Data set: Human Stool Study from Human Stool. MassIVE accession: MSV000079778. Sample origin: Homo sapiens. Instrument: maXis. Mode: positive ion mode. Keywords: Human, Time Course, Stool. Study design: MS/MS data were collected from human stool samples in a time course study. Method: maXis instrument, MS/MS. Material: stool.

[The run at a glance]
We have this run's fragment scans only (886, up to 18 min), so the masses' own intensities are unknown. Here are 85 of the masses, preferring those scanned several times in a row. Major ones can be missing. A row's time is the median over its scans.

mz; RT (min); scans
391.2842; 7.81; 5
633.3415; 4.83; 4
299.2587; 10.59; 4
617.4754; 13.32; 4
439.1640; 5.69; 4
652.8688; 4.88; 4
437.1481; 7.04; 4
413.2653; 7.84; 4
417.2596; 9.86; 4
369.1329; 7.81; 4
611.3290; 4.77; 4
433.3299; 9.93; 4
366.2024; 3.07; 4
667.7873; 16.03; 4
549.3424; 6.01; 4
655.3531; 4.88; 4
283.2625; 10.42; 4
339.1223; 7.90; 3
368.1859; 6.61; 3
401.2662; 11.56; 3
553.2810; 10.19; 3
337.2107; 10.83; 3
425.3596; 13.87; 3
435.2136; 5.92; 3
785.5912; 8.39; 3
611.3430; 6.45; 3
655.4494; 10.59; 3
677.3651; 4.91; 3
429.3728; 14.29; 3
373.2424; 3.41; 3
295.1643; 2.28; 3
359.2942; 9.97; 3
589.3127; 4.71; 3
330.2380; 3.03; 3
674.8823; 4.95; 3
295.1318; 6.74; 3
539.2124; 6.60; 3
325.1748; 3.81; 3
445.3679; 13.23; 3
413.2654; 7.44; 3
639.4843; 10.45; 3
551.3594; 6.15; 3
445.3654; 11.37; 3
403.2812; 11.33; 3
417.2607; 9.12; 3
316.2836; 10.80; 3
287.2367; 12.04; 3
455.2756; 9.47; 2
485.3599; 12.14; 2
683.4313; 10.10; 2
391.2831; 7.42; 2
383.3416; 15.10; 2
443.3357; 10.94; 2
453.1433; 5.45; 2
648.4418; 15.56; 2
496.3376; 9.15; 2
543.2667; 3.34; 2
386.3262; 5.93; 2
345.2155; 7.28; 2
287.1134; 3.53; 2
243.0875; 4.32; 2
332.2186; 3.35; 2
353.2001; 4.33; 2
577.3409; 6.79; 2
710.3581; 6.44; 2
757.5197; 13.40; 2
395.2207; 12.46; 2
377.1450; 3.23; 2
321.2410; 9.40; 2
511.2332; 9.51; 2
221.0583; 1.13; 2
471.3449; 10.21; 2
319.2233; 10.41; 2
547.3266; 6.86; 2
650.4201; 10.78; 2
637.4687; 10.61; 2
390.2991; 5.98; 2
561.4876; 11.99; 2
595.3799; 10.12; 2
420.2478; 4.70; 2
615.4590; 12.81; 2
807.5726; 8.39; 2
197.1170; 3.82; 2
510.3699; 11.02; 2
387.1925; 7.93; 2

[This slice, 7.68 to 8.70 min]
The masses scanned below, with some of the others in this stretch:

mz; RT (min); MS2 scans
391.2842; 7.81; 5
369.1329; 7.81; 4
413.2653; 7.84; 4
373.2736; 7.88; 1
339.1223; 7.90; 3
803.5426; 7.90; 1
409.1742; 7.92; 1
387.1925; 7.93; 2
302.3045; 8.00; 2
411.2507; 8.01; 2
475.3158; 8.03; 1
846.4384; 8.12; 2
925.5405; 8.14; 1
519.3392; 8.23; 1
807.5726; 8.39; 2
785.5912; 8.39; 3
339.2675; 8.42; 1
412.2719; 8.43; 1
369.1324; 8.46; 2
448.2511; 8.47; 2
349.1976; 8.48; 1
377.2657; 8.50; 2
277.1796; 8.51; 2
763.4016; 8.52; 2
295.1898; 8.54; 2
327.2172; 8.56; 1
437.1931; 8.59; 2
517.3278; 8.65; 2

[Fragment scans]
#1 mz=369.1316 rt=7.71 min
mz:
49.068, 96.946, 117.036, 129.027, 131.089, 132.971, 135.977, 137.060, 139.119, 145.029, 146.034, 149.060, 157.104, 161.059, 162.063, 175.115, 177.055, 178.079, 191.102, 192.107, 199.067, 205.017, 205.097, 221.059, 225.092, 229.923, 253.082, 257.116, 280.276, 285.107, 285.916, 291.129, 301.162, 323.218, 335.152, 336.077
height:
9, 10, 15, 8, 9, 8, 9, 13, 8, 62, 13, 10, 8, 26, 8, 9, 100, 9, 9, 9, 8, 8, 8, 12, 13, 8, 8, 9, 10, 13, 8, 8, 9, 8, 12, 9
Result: C21H21O6+; most likely C21H20O6 as [M+H]+. No structure assigned.
Structure candidates for C21H20O6 [M+H]+, most likely first: COc1cc(C=CC(=O)CC(=O)C=Cc2cccc(O)c2OC)ccc1O, p=0.08; COc1cc(C=CC(=O)CC(=O)C=Cc2cc(O)ccc2OC)ccc1O, p=0.05; COc1ccc(C=CC(=O)CC(=O)C=Cc2ccc(O)c(OC)c2)cc1O, p=0.04; COc1ccc(C=CC(=O)CC(=O)C=Cc2cccc(O)c2OC)cc1O, p=0.04; COc1cc(C=CC(=O)CC(=O)C=Cc2ccc(O)c(CO)c2)ccc1O, p=0.03; none of these, p=0.76
Annotated peaks: 257.116 = C16H17O3+; 225.092 = C15H13O2+; 221.059 = C15H9O2+; 177.055 = C10H9O3+; 149.060 = C9H9O2+; 145.029 = C9H5O2+; 137.060 = C8H9O2+

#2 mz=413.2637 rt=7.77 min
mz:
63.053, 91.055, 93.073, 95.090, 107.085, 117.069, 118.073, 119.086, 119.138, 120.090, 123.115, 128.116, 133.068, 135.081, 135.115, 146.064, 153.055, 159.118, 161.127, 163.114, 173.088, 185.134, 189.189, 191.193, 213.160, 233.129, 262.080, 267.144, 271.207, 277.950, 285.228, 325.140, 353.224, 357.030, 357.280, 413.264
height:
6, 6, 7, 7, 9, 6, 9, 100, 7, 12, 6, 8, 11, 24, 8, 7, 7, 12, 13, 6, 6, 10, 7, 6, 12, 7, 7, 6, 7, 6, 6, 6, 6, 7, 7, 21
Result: Best ion formula, uncertain: C24H38NaO4+. This scan alone may not settle the call.
Annotated peaks: 413.264 = precursor; 271.207 = C19H27O+; 185.134 = C14H17+; 159.118 = C12H15+; 153.055 = C8H9O3+; 135.081 = C9H11O+; 119.086 = C9H11+; 107.085 = C8H11+; 91.055 = C7H7+

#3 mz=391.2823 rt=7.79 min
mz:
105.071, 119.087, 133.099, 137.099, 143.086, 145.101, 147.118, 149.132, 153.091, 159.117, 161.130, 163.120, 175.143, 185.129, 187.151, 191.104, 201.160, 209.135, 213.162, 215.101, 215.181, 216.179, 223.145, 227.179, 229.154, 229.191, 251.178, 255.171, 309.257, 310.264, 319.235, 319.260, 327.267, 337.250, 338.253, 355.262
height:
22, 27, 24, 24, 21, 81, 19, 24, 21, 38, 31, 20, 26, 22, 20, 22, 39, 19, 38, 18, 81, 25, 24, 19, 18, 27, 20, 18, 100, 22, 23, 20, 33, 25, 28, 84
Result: Ion formula C24H39O4+; adduct and structure open.

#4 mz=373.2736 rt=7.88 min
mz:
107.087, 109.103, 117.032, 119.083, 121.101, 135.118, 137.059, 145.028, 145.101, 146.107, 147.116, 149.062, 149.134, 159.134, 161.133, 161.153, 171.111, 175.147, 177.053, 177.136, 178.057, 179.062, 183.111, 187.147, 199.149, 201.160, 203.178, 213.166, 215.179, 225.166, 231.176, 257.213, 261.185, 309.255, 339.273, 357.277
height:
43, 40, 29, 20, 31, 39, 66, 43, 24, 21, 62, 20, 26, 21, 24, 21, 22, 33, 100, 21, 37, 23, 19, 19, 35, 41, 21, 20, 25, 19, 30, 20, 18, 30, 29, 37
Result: Best ion formula, uncertain: C24H37O3+.

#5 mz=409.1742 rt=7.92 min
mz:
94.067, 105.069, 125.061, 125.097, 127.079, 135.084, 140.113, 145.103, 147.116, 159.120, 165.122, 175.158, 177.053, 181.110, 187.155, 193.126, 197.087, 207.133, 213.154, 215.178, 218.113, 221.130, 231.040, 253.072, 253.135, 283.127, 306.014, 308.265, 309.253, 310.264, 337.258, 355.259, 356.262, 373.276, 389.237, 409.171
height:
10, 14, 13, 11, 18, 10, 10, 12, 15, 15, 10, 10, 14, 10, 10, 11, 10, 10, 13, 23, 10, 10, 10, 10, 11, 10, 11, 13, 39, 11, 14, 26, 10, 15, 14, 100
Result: Best ion formula, uncertain: C21H26N2NaO5+. This ion alone may not settle the call.

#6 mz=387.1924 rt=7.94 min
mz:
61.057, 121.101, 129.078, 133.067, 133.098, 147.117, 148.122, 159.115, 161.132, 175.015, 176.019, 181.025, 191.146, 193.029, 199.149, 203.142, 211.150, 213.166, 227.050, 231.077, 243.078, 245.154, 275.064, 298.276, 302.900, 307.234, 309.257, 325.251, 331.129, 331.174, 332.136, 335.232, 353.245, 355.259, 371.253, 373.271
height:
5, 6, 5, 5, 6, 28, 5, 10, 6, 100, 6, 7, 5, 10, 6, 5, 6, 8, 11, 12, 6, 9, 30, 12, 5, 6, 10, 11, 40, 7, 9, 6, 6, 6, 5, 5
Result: Best ion formula, uncertain: C21H27N2O5+. This scan alone may not settle the call.
Annotated peaks: 331.129 = C17H19N2O5+ (C4H8 lost); 245.154 = C16H21O2+; 243.078 = C13H11N2O3+; 231.077 = C12H11N2O3+; 211.150 = C16H19+; 199.149 = C15H19+; 181.025 = C7H5N2O4+; 161.132 = C12H17+; 147.117 = C11H15+; 133.098 = C5H13N2O2+; 121.101 = C9H13+

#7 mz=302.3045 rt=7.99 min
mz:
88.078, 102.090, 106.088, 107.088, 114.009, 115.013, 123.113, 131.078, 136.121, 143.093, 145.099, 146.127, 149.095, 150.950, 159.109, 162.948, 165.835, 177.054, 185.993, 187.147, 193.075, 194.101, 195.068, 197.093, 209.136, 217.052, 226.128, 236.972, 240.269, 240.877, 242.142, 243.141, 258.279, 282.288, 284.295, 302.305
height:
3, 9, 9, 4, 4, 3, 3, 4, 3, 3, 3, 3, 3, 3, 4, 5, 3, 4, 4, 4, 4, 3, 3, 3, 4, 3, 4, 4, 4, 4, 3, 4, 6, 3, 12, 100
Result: Ion formula C18H40NO2+; adduct and structure open.

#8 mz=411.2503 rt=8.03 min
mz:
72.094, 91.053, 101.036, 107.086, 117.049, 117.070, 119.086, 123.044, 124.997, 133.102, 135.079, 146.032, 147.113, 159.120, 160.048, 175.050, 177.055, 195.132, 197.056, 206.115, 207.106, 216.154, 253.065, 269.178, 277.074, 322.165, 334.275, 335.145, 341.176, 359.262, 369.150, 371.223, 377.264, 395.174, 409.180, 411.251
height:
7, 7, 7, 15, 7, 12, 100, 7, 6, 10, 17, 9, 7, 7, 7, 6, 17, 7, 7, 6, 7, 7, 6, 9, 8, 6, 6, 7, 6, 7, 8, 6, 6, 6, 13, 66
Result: C24H36NaO4+; most likely C24H36O4 as [M+Na]+. No structure assigned. Likely class: Steroids and steroid derivatives. This ion alone may not settle the call.
Annotated peaks: 411.251 = precursor; 341.176 = C19H26NaO4+ (C5H10 lost); 177.055 = C10H9O3+; 135.079 = C7H12NaO+; 133.102 = C10H13+; 123.044 = C7H7O2+; 119.086 = C9H11+; 117.070 = C9H9+; 107.086 = C8H11+

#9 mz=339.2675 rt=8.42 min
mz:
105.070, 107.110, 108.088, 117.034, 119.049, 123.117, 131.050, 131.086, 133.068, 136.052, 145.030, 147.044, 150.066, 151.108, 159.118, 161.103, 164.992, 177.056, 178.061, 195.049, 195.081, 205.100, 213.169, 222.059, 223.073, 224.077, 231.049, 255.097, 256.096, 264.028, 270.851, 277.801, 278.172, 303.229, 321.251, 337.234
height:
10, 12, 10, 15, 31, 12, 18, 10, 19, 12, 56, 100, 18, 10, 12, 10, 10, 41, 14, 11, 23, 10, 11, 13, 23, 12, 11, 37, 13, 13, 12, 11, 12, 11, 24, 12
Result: Best ion formula, uncertain: C24H35O+. This scan alone may not settle the call. Some main peaks are unassigned, so the spectrum may be mixed.

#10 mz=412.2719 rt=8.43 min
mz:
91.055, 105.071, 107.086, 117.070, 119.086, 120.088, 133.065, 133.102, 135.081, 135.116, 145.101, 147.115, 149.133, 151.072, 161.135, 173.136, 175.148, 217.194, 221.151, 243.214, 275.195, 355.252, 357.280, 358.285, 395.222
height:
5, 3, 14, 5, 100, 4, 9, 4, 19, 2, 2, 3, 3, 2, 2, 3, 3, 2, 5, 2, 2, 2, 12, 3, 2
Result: Fragments with one fitting formula: 119.086 C9H11+, 117.070 C9H9+, 107.086 C8H11+, 91.055 C7H7+. No confident formula. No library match.

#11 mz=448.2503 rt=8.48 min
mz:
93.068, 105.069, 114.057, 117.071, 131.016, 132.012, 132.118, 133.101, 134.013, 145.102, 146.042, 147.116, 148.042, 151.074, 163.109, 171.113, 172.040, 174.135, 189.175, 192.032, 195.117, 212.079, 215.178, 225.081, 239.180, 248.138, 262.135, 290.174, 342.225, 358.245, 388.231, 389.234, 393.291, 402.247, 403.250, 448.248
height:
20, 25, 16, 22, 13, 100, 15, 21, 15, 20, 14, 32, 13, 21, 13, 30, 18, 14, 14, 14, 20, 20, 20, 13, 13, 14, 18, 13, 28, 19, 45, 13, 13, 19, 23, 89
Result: Precursor loses CH2O2 to 402.247, C2H4O2 to 388.231. Fragments with one fitting formula: 145.102 C11H13+, 117.071 C9H9+. No confident formula. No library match.

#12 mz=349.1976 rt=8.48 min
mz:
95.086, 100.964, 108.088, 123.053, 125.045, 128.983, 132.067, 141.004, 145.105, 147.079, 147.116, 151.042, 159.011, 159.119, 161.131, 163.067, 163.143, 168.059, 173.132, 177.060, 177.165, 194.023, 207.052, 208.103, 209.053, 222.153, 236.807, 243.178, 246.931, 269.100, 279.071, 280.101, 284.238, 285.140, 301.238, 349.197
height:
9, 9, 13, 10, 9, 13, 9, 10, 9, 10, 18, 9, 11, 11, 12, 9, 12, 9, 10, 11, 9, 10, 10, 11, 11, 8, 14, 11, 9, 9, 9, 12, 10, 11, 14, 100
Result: Ion formula C18H30NaO5+; adduct and structure open. This ion alone may not settle the call. Some main peaks are unassigned, so the spectrum may be mixed.

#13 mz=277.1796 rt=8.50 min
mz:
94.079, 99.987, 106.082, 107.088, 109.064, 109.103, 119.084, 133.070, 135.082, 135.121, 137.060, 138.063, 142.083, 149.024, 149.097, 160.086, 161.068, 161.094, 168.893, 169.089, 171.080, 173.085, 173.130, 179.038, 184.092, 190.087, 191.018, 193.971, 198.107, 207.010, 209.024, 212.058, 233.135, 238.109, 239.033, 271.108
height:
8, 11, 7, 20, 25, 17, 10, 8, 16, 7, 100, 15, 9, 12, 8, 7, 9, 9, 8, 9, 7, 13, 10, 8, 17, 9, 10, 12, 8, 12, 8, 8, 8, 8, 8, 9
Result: C17H25O3+; most likely C17H24O3 as [M+H]+. No structure assigned.
Structure candidates for C17H24O3 [M+H]+, most likely first: shogaol, CCCCCC=CC(=O)CCc1ccc(O)c(OC)c1, p=0.10; none of these, p=0.90
Annotated peaks: 149.097 = C10H13O+; 149.024 = C8H5O3+; 137.060 = C8H9O2+; 135.082 = C9H11O+; 109.103 = C8H13+; 109.064 = C7H9O+

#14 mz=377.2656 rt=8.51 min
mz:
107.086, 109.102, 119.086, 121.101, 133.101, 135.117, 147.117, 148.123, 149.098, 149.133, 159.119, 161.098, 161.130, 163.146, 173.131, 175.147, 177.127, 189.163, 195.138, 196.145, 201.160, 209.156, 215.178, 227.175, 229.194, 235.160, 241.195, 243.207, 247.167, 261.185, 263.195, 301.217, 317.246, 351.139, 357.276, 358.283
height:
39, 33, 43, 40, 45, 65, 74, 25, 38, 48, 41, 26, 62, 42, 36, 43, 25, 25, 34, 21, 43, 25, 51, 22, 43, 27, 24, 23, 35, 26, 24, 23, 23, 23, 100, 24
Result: Best ion formula, uncertain: C23H37O4+. This scan alone may not settle the call.

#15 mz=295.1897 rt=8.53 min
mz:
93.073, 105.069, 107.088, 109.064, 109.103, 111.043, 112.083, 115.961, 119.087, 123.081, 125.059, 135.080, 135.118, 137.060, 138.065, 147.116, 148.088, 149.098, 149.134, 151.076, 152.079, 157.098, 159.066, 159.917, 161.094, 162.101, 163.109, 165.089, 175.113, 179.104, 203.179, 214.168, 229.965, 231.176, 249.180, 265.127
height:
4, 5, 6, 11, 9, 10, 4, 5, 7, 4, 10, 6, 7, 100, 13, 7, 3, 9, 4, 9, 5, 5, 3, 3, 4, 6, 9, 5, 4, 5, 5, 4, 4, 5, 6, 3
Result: C17H27O4+; most likely C17H26O4 as [M+H]+. No structure assigned.
Annotated peaks: 231.176 = C16H23O+ (CH2O2 + H2O lost); 203.179 = C15H23+ (C2H4O4 lost); 151.076 = C9H11O2+; 137.060 = C8H9O2+; 135.118 = C10H15+; 135.080 = C9H11O+; 125.059 = C7H9O2+; 111.043 = C6H7O2+; 109.103 = C8H13+; 109.064 = C7H9O+; 105.069 = C8H9+

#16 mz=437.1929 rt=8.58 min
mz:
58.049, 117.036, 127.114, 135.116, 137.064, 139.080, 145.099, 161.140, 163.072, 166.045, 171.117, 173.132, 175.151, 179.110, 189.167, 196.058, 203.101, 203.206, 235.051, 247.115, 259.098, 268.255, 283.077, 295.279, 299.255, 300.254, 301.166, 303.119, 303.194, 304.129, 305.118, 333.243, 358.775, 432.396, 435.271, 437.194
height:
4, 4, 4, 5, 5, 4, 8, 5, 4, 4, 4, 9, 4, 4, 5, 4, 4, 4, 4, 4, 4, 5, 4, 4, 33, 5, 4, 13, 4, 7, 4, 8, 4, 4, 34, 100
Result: Best ion formula, uncertain: C24H30NaO6+. This scan alone may not settle the call.

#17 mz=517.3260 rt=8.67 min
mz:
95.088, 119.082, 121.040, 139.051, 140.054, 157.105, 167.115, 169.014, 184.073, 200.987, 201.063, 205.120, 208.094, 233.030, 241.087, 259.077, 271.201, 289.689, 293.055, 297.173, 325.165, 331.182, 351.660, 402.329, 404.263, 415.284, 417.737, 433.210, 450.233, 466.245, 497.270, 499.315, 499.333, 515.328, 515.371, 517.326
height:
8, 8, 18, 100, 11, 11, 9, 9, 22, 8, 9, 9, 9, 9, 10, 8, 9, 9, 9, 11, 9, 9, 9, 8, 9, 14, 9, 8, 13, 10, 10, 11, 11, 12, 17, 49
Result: Best ion formula, uncertain: C29H45N2O6+.
Annotated peaks: 517.326 = precursor; 499.315 = C29H43N2O5+ (H2O lost); 325.165 = C17H25O6+; 271.201 = C14H27N2O3+; 259.077 = C18H11O2+; 241.087 = C15H13O3+; 205.120 = C8H17N2O4+; 169.014 = C7H5O5+; 139.051 = C6H7N2O2+; 121.040 = C6H5N2O+; 119.082 = C4H11N2O2+

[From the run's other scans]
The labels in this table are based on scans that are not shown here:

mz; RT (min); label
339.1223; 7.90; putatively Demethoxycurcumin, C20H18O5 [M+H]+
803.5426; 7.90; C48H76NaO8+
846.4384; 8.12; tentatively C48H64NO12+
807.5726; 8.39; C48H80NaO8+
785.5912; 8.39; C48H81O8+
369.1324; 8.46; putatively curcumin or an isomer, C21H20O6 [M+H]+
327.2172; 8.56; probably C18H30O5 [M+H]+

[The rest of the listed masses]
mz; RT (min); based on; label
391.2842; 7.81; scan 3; probably C24H39O4+
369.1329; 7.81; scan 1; probably C21H20O6 [M+H]+
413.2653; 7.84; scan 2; tentatively C24H38NaO4+
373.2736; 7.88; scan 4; tentatively C24H37O3+
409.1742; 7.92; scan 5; tentatively C21H26N2NaO5+
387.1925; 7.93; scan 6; tentatively C21H27N2O5+
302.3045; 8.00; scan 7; probably C18H40NO2+
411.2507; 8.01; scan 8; probably C24H36O4 [M+Na]+
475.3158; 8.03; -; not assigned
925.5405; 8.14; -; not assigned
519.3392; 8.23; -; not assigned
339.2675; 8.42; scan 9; tentatively C24H35O+ (the spectrum may be mixed)
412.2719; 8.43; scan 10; not assigned
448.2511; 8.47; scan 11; not assigned
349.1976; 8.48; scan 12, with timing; probably [M+Na]+ of the molecule that gives 327.2172 (C18H30O5)
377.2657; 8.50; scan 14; tentatively C23H37O4+
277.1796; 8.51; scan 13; probably C17H24O3 [M+H]+
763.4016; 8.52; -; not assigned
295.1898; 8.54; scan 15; probably C17H26O4 [M+H]+
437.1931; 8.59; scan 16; tentatively C24H30NaO6+
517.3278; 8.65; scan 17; tentatively C29H45N2O6+

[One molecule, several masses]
- At 8.56 min, 2 masses probably come from one molecule, C18H30O5: 327.2172 [M+H]+ and 349.1976 [M+Na]+.